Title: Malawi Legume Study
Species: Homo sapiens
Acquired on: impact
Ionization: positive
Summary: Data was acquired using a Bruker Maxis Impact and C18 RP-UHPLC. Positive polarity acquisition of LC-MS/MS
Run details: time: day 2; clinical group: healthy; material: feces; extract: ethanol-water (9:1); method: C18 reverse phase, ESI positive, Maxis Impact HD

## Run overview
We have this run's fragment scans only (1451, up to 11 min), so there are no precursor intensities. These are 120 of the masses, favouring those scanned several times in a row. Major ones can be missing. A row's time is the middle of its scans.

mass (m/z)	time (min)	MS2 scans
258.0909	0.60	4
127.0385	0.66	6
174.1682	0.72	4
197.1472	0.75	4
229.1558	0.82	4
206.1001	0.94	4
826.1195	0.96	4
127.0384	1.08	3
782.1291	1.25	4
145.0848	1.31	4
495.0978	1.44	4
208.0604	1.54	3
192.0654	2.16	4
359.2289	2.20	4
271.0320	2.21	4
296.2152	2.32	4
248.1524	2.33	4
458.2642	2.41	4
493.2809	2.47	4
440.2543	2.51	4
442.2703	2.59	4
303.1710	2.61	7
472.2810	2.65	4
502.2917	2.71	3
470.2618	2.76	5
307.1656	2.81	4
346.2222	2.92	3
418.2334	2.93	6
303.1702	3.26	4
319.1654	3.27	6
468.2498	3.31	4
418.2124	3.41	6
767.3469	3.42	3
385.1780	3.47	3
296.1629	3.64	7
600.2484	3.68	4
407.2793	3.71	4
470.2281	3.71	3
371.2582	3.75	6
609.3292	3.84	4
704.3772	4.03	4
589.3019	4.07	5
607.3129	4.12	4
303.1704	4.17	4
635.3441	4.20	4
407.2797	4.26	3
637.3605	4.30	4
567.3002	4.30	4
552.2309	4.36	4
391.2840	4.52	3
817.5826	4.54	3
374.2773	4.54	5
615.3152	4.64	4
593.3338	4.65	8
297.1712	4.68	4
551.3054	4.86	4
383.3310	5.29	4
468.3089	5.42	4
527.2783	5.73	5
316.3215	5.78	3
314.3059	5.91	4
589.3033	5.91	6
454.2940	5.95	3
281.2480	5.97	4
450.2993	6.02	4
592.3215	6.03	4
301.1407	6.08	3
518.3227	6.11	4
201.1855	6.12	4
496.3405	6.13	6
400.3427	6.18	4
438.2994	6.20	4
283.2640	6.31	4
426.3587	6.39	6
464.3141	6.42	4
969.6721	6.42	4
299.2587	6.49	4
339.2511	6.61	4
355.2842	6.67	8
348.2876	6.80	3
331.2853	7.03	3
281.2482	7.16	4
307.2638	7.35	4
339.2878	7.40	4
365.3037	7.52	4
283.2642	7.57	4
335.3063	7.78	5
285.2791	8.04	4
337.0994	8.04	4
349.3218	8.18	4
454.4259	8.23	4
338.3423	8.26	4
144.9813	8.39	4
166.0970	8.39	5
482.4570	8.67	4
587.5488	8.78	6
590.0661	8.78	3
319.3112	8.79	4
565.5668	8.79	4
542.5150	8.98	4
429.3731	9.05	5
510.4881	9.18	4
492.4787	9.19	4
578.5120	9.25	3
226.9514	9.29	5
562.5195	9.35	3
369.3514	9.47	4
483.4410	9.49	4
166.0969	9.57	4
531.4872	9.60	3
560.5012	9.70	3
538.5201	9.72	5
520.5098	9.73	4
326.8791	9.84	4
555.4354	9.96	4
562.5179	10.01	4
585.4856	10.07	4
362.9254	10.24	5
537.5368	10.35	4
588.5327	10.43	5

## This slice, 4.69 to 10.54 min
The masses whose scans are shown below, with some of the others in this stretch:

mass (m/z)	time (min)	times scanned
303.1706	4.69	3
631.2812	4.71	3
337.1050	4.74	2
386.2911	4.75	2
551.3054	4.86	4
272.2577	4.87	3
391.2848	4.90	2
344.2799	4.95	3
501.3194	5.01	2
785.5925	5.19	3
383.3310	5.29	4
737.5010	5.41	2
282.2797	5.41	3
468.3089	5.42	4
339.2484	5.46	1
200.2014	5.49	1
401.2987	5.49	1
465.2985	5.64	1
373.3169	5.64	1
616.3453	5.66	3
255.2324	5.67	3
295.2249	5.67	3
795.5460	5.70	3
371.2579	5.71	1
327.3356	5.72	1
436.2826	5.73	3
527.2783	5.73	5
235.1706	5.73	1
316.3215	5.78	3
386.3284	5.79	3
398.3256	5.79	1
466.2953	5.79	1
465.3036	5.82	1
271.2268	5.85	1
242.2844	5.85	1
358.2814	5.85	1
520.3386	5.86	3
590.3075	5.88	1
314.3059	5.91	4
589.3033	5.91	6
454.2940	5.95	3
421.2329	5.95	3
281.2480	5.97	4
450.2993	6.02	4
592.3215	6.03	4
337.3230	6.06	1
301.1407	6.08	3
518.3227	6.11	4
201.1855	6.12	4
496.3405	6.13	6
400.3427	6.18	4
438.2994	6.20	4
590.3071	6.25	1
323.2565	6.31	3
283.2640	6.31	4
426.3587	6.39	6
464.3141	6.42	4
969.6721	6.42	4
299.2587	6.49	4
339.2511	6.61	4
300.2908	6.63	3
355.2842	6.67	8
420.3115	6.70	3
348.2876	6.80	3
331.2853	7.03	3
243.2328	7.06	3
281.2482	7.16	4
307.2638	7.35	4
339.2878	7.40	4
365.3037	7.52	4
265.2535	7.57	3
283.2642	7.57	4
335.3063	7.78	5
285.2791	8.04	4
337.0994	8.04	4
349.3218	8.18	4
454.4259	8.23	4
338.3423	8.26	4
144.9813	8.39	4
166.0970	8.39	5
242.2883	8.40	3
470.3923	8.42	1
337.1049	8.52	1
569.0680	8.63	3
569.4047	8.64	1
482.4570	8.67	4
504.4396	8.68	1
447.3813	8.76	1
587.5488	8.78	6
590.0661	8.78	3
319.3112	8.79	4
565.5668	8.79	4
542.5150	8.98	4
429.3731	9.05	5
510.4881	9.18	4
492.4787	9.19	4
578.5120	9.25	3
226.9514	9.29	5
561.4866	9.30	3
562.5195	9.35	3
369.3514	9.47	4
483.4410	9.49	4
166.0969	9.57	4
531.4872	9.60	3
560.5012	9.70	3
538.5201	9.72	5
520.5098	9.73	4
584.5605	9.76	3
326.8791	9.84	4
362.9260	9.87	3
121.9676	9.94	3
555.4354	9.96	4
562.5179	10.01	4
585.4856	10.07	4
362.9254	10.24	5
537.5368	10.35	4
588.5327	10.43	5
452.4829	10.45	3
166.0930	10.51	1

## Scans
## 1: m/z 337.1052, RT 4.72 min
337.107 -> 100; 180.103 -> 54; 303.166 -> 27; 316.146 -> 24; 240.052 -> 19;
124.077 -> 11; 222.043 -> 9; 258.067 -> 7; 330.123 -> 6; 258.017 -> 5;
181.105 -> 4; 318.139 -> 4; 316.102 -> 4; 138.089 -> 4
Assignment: The ion is C18H18NaO5+. This ion alone may not settle the call.

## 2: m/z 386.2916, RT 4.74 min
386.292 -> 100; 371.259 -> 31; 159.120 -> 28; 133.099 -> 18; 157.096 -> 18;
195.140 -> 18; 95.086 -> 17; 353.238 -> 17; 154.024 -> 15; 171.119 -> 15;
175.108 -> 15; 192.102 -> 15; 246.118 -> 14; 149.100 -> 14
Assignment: Best ion formula, uncertain: C21H40NO5+. A better scan would help confirm this. Much of the strong signal is not assigned to this ion.

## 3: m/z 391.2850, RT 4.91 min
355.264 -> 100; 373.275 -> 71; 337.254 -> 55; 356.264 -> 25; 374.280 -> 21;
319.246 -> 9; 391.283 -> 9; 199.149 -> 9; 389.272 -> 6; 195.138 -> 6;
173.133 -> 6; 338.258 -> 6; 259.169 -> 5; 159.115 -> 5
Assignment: [M+H]+ of C24H38O4; best candidate, uncertain: 12-Ketolithocholic acid, CC(CCC(=O)O)C1CCC2C3CCC4CC(O)CCC4(C)C3CC(=O)C12C. Likely class: Steroids and steroid derivatives.
Chance of each structure for C24H38O4 [M+H]+: 12-Ketolithocholic acid, CC(CCC(=O)O)C1CCC2C3CCC4CC(O)CCC4(C)C3CC(=O)C12C 0.57 | CC(CCC(=O)O)C1CCC2C3CCC4CCCCC4(C)C3C(=O)C(O)C12C 0.07 | 3beta-Hydroxy-11-oxo-5beta-cholan-24-oic Acid, CC(CCC(=O)O)C1CCC2C3CCC4CC(O)CCC4(C)C3C(=O)CC12C 0.04 | 3a,7k-chenodeoxy-cholic-acid, CC(CCC(=O)O)C1CCC2C3C(=O)CC4CC(O)CCC4(C)C3CCC12C 0.04 | 7beta-Hydroxy-12-oxo-5beta-cholan-24-oic Acid, CC(CCC(=O)O)C1CCC2C3C(O)CC4CCCCC4(C)C3CC(=O)C12C 0.04 | not listed 0.24
Annotated peaks: 173.133 = C13H17+ | 195.138 = C12H19O2+ | 199.149 = C15H19+ | 259.169 = C17H23O2+ | 337.254 = C24H33O+ | 355.264 = C24H35O2+ | 373.275 = C24H37O3+ | 391.283 = C24H39O4+ precursor

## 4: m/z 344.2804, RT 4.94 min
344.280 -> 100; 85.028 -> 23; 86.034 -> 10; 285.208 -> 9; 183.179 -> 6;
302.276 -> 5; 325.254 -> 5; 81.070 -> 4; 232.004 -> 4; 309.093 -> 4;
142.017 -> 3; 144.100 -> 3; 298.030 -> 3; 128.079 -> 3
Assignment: The ion is C19H38NO4+.

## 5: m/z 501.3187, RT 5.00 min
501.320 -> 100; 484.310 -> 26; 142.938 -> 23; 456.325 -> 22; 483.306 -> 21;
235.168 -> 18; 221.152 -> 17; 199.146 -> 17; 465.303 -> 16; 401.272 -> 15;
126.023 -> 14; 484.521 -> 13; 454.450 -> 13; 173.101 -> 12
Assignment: Best ion formula, uncertain: C30H45O6+. A better scan would help confirm this.

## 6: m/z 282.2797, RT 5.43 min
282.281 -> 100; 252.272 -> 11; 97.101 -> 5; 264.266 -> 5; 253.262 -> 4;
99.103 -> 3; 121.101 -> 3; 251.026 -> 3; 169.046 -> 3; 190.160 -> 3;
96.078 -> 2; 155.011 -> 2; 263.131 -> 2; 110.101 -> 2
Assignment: Best ion formula, uncertain: C18H36NO+.

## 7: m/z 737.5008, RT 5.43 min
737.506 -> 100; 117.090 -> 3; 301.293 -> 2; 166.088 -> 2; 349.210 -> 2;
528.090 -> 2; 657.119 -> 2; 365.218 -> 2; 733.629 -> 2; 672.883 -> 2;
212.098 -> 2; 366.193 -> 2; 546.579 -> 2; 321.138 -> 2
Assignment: Best ion formula, uncertain: C36H74NaO13+. This ion alone may not settle the call.

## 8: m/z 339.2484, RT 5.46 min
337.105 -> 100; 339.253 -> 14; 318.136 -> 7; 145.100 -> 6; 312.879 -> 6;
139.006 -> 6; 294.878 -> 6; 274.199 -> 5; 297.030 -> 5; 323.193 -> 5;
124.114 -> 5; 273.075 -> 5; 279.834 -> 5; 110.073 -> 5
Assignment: Best ion formula, uncertain: C18H36NaO4+. A better scan would help confirm this. Much of the strong signal is not assigned to this ion.

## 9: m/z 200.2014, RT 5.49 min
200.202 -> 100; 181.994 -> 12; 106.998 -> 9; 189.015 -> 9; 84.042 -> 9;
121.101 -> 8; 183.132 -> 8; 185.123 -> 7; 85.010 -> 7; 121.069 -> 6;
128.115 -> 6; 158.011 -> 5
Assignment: Best ion formula, uncertain: C12H26NO+.

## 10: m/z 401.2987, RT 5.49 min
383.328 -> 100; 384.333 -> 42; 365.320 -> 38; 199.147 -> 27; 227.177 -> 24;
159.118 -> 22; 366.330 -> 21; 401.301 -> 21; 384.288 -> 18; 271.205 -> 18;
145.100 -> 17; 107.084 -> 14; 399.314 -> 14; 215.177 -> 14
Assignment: Fragments with one fitting formula: 159.118 C12H15+. No formula scored well. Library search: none.

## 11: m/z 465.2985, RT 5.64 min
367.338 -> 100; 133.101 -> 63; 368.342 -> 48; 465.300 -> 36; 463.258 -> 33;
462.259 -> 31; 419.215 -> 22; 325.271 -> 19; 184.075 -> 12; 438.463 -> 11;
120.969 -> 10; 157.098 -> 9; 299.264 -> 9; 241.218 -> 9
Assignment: Fragments with one fitting formula: 133.101 C10H13+. No formula scored well. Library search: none.

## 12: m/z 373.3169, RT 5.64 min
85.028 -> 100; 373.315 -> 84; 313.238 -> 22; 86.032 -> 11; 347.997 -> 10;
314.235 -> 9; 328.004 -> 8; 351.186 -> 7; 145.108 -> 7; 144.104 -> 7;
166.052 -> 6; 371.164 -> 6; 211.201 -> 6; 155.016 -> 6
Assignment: Fragments with one fitting formula: 145.108 C5H13N4O+, 85.028 C4H5O2+. No formula scored well. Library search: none.

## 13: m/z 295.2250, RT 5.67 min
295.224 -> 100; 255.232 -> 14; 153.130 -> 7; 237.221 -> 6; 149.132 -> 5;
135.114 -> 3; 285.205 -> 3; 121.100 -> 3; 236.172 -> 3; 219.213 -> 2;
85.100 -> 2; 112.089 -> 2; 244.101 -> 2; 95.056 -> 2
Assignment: Fragments with one fitting formula: 149.132 C11H17+. No formula scored well. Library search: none.

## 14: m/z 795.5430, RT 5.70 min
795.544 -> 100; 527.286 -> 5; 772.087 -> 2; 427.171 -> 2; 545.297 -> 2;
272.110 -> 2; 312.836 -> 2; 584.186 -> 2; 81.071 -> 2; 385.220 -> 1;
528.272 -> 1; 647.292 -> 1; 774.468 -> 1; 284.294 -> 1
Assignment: The ion is C39H80NaO14+. This ion alone may not settle the call.

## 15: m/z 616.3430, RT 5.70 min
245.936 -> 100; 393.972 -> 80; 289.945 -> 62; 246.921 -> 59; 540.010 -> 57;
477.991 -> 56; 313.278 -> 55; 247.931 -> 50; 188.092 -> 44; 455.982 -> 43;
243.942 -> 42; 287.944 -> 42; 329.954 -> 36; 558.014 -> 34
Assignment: Best ion formula, uncertain: C27H55NO12P+. A better scan would help confirm this. Much of the strong signal is not assigned to this ion.

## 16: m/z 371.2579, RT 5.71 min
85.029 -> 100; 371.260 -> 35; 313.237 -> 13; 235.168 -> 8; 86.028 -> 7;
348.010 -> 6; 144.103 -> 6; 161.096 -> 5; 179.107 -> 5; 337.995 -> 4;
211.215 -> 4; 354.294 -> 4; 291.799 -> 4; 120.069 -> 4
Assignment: Best ion formula, uncertain: C24H35O3+. A better scan would help confirm this.
Annotated peaks: 85.029 = C4H5O2+ | 161.096 = C11H13O+ | 179.107 = C11H15O2+ | 235.168 = C15H23O2+ | 371.260 = C24H35O3+ precursor

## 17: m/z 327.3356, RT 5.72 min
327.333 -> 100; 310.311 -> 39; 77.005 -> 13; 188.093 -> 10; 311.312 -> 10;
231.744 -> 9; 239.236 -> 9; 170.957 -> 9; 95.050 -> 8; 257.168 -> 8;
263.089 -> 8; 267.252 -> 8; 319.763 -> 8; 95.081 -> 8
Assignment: Fragments with one fitting formula: 95.050 C6H7O+. No formula scored well. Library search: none.

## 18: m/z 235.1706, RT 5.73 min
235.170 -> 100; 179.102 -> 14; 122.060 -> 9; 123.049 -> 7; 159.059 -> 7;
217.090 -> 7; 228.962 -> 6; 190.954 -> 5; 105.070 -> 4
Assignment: Best ion formula, uncertain: C15H23O2+. A better scan would help confirm this.

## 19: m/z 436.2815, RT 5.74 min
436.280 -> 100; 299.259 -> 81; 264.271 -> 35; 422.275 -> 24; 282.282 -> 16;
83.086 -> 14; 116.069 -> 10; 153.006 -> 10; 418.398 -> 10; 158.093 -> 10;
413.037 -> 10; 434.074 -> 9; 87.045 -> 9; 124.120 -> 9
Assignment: Best ion formula, uncertain: C21H43NO6P+. A better scan would help confirm this.
Annotated peaks: 83.086 = C6H11+ | 87.045 = C4H7O2+ | 264.271 = C18H34N+ | 299.259 = C18H35O3+ | 436.280 = C21H43NO6P+ precursor

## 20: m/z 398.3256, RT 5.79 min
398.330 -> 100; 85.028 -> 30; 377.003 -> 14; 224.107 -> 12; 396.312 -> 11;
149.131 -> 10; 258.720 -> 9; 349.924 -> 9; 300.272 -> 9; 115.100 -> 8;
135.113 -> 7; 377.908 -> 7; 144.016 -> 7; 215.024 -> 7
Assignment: Best ion formula, uncertain: C23H44NO4+. A better scan would help confirm this.

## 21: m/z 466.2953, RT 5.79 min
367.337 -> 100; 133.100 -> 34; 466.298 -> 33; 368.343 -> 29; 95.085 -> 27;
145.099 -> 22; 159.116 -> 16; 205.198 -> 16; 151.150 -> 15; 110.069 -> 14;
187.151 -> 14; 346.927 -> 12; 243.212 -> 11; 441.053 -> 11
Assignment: The ion is C22H45NO7P+. A better scan would help confirm this. Much of the strong signal is not assigned to this ion.

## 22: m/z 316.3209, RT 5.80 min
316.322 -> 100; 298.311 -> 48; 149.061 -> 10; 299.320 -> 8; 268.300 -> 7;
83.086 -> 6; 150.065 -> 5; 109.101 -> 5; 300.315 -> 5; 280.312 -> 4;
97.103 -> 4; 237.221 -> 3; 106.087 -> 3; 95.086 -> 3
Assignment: C19H42NO2+; most likely C19H41NO2 as [M+H]+. No structure assigned.
Annotated peaks: 83.086 = C6H11+ | 95.086 = C7H11+ | 106.087 = C4H12NO2+ | 109.101 = C8H13+ | 268.300 = C18H38N+ | 298.311 = C19H40NO+ | 316.322 = C19H42NO2+ precursor

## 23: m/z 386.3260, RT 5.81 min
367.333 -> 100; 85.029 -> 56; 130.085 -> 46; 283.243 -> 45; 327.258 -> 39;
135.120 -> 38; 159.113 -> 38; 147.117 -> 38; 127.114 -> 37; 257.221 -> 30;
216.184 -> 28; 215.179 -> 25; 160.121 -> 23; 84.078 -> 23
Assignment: Fragments with one fitting formula: 147.117 C11H15+, 85.029 C4H5O2+. No formula scored well. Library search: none.

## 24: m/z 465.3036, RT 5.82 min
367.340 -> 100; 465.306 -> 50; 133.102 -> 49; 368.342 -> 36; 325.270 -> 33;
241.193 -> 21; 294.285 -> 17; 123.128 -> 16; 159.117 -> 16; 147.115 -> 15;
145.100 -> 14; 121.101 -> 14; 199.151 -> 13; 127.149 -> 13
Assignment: Best ion formula, uncertain: C27H45O4S+.

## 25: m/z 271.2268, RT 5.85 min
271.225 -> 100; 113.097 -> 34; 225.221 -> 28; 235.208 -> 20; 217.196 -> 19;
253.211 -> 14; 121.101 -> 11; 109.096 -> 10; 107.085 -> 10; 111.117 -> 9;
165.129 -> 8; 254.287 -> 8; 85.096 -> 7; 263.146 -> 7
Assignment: The ion is C16H31O3+. A better scan would help confirm this.

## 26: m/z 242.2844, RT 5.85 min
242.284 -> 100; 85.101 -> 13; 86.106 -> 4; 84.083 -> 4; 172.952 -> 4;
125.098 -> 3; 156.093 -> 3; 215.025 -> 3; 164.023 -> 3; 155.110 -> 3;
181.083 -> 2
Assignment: The ion is C16H36N+.

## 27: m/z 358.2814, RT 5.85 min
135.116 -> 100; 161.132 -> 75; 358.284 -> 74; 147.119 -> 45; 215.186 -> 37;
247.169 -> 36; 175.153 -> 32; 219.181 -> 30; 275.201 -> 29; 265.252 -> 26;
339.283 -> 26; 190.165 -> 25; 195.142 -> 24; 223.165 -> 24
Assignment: Fragments with one fitting formula: 135.116 C10H15+. No formula scored well. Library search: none.

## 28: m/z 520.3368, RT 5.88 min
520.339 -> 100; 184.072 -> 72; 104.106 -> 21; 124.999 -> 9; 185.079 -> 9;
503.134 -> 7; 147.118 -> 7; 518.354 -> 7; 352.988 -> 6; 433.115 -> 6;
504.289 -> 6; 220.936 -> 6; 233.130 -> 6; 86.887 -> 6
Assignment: The ion is C26H51NO7P+. A better scan would help confirm this.

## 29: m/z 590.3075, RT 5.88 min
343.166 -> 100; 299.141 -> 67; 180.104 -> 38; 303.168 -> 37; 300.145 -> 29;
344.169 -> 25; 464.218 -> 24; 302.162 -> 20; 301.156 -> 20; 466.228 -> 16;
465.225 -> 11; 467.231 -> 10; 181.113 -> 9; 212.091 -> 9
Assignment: C33H41N4O6+; most likely C33H40N4O6 as [M+H]+. No structure assigned. Likely class: Tetrapyrroles and derivatives. The selected precursor is its M+1 isotope peak.

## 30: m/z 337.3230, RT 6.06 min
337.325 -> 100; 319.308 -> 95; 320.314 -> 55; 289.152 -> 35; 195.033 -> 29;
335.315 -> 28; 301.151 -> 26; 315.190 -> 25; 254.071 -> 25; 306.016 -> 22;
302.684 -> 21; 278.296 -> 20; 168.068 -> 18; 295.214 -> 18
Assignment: No formula scored well. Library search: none.

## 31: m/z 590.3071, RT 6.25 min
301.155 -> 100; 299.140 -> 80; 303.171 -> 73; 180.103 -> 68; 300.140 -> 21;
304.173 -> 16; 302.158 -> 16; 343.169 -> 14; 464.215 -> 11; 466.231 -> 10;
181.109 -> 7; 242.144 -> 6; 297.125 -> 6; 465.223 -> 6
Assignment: C33H41N4O6+; most likely C33H40N4O6 as [M+H]+. No structure assigned. Likely class: Tetrapyrroles and derivatives. The selected precursor is its M+1 isotope peak.

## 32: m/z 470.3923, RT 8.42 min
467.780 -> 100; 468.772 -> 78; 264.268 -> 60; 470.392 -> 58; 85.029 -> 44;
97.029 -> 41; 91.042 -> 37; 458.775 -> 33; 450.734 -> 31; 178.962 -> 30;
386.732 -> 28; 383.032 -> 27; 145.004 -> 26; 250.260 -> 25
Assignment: Fragments with one fitting formula: 85.029 C4H5O2+. No formula scored well. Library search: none.

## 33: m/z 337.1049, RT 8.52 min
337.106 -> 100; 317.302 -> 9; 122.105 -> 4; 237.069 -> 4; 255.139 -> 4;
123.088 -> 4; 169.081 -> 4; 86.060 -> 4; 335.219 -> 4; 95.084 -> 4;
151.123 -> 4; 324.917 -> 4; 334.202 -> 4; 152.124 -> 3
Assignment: Best ion formula, uncertain: C18H18NaO5+. A better scan would help confirm this.

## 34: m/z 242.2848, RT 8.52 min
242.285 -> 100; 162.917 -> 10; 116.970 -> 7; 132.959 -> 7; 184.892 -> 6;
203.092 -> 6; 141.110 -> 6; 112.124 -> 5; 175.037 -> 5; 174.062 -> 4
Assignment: Best ion formula, uncertain: C16H36N+.

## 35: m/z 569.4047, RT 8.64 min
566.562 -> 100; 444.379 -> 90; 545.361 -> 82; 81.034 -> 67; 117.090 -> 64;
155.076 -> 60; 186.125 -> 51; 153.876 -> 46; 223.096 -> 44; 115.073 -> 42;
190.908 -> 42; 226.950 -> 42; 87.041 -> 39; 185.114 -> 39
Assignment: Best ion formula, uncertain: C32H57O8+. Much of the strong signal is not assigned to this ion.

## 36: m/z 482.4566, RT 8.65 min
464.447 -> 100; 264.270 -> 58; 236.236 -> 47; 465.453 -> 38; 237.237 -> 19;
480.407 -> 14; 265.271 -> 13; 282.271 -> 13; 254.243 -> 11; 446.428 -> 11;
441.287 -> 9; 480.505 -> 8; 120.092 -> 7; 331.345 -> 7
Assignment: Best ion formula, uncertain: C30H60NO3+. This ion alone may not settle the call.
Annotated peaks: 236.236 = C16H30N+ | 264.270 = C18H34N+ | 464.447 = C30H58NO2+

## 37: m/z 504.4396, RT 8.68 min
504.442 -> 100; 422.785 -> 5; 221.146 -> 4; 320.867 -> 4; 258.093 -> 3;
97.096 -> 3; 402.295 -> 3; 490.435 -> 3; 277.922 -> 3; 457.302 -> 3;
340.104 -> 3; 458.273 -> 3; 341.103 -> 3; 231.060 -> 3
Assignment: The ion is C30H59NNaO3+. This ion alone may not settle the call.

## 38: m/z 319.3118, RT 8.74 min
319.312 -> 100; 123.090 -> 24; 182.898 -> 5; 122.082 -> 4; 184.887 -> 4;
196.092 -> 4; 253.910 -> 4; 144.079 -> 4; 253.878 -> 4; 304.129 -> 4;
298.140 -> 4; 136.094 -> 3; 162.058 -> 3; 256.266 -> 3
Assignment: Best ion formula, uncertain: C21H39N2+.

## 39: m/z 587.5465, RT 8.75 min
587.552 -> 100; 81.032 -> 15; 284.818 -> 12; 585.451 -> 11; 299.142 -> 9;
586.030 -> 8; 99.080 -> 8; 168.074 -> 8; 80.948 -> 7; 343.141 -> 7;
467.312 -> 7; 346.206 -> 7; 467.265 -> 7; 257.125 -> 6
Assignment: Best ion formula, uncertain: C36H72N2NaO2+. This ion alone may not settle the call.

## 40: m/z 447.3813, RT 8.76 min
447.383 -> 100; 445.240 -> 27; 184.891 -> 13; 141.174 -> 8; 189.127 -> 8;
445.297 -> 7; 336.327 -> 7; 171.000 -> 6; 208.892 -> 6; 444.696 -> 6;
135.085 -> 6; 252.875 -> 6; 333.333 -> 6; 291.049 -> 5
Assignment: Best ion formula, uncertain: C29H51O3+. A better scan would help confirm this.

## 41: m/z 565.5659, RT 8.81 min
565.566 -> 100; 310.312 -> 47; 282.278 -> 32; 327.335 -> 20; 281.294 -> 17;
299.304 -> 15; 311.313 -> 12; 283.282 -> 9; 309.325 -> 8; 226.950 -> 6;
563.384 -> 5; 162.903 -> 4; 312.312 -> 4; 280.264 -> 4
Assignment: Tentatively N-[2-(hexadecanoylamino)ethyl]octadecanamide, CCCCCCCCCCCCCCCCCC(=O)NCCNC(=O)CCCCCCCCCCCCCCC or a related isomer (C36H72N2O2, [M+H]+).
Annotated peaks: 280.264 = C18H34NO+ | 281.294 = C18H37N2+ | 282.278 = C18H36NO+ | 299.304 = C18H39N2O+ | 309.325 = C20H41N2+ | 310.312 = C20H40NO+ | 327.335 = C20H43N2O+ | 565.566 = C36H73N2O2+ precursor

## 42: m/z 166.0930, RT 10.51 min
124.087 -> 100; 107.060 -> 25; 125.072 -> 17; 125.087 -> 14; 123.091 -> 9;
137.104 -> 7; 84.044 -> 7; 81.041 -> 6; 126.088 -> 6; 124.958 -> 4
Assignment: No formula scored well. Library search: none.

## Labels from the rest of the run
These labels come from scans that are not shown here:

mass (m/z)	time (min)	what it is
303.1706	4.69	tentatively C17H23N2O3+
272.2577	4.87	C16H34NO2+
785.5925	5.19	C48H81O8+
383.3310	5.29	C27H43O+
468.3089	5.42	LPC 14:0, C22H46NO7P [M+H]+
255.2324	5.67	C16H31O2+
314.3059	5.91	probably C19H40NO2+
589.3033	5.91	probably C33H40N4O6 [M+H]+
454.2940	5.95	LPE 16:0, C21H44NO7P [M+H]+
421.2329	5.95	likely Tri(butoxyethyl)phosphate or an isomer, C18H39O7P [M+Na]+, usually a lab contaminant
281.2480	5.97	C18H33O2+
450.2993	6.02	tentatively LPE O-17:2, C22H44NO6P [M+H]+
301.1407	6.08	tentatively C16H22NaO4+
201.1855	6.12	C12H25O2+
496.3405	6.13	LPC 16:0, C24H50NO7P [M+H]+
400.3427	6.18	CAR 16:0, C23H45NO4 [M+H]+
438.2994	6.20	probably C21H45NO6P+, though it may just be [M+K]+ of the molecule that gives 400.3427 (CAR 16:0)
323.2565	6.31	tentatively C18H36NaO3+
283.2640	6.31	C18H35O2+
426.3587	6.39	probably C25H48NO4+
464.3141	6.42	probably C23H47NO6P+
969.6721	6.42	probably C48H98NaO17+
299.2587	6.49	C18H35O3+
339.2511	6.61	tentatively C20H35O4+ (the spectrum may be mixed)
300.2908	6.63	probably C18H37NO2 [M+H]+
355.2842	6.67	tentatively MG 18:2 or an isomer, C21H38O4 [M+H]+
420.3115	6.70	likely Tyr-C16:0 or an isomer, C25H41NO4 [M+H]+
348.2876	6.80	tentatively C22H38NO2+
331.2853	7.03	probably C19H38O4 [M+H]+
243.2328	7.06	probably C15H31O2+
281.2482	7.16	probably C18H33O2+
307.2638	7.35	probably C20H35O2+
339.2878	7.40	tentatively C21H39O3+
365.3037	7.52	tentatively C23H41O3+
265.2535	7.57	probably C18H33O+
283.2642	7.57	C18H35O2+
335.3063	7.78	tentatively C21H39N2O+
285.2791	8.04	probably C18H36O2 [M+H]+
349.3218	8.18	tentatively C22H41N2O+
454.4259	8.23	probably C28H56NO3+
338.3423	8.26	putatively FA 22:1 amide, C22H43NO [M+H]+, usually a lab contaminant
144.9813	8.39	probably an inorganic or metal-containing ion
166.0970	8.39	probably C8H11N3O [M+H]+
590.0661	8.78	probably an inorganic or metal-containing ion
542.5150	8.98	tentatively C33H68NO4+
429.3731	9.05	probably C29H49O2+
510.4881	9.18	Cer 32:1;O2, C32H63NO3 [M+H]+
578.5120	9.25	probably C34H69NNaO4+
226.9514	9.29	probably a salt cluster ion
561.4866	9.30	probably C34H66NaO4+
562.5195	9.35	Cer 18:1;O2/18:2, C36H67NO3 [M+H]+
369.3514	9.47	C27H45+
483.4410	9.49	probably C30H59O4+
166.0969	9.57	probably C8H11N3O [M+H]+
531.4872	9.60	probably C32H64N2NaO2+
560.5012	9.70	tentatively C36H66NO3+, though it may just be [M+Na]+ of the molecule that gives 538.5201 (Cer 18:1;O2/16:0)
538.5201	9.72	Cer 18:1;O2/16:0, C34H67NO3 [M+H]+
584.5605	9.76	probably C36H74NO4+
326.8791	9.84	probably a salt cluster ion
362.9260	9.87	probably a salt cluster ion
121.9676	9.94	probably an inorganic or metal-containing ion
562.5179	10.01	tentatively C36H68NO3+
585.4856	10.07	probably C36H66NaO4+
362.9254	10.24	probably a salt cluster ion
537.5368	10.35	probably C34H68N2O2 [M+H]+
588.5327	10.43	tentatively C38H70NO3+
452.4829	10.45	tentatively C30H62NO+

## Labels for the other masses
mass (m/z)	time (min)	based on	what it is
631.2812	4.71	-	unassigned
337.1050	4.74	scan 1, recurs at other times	probably C18H18NaO5+ (perhaps background, or a peak's tail)
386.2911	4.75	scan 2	tentatively C21H40NO5+ (the spectrum may be mixed)
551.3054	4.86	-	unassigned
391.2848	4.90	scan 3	tentatively 12-Ketolithocholic acid, C24H38O4 [M+H]+
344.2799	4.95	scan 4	probably C19H38NO4+
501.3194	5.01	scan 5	tentatively C30H45O6+
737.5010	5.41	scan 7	tentatively C36H74NaO13+
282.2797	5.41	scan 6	tentatively C18H36NO+
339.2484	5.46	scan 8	tentatively C18H36NaO4+ (the spectrum may be mixed)
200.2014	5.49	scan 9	tentatively C12H26NO+
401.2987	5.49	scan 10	unassigned
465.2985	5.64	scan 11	unassigned
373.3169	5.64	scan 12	unassigned
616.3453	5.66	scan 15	tentatively C27H55NO12P+ (the spectrum may be mixed)
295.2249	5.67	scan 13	unassigned
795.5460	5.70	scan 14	probably C39H80NaO14+
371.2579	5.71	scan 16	tentatively C24H35O3+
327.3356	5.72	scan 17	unassigned
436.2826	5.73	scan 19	tentatively C21H43NO6P+
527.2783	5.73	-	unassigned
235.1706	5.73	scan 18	tentatively C15H23O2+
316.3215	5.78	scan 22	probably C19H41NO2 [M+H]+
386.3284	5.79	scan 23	unassigned
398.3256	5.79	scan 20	tentatively C23H44NO4+
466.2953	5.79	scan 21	probably C22H45NO7P+ (the spectrum may be mixed)
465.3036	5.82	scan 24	tentatively C27H45O4S+
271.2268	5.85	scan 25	probably C16H31O3+
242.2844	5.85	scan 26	probably C16H36N+
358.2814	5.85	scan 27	unassigned
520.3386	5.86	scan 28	probably C26H51NO7P+
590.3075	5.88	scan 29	perhaps an isotope peak of C33H41N4O6+
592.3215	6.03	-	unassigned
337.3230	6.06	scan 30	unassigned
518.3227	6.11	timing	probably [M+Na]+ of the molecule that gives 496.3405 (LPC 16:0)
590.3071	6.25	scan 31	perhaps an isotope peak of C33H41N4O6+
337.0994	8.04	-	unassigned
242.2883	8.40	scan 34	tentatively C16H36N+
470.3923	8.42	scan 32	unassigned
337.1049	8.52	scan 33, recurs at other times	tentatively C18H18NaO5+ (perhaps background, or a peak's tail)
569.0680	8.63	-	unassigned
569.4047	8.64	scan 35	tentatively C32H57O8+ (the spectrum may be mixed)
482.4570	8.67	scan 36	tentatively C30H60NO3+
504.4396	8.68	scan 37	probably C30H59NNaO3+
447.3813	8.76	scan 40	tentatively C29H51O3+
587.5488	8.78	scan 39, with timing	probably [M+Na]+ of the molecule that gives 565.5668 (tentatively N-[2-(hexadecanoylamino)ethyl]octadecanamide or an isomer), usually a lab contaminant
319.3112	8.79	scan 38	tentatively C21H39N2+
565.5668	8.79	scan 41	tentatively N-[2-(hexadecanoylamino)ethyl]octadecanamide or an isomer, C36H72N2O2 [M+H]+, usually a lab contaminant
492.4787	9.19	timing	probably [M+H-H2O]+ of the molecule that gives 510.4881 (Cer 32:1;O2)
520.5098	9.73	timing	probably [M+H-H2O]+ of the molecule that gives 538.5201 (Cer 18:1;O2/16:0)
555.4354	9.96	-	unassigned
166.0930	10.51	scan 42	unassigned

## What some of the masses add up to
- At 6.13 min, 2 masses probably come from one molecule, LPC 16:0 (C24H50NO7P): 496.3405 [M+H]+ and 518.3227 [M+Na]+.
- At 8.79 min, 2 masses probably come from one molecule, tentatively N-[2-(hexadecanoylamino)ethyl]octadecanamide or an isomer (C36H72N2O2), usually a lab contaminant: 565.5668 [M+H]+ and 587.5488 [M+Na]+.
- At 9.18 min, 2 masses probably come from one molecule, Cer 32:1;O2 (C32H63NO3): 510.4881 [M+H]+ and 492.4787 [M+H-H2O]+.
- At 9.72 min, 2 masses probably come from one molecule, Cer 18:1;O2/16:0 (C34H67NO3): 538.5201 [M+H]+ and 520.5098 [M+H-H2O]+.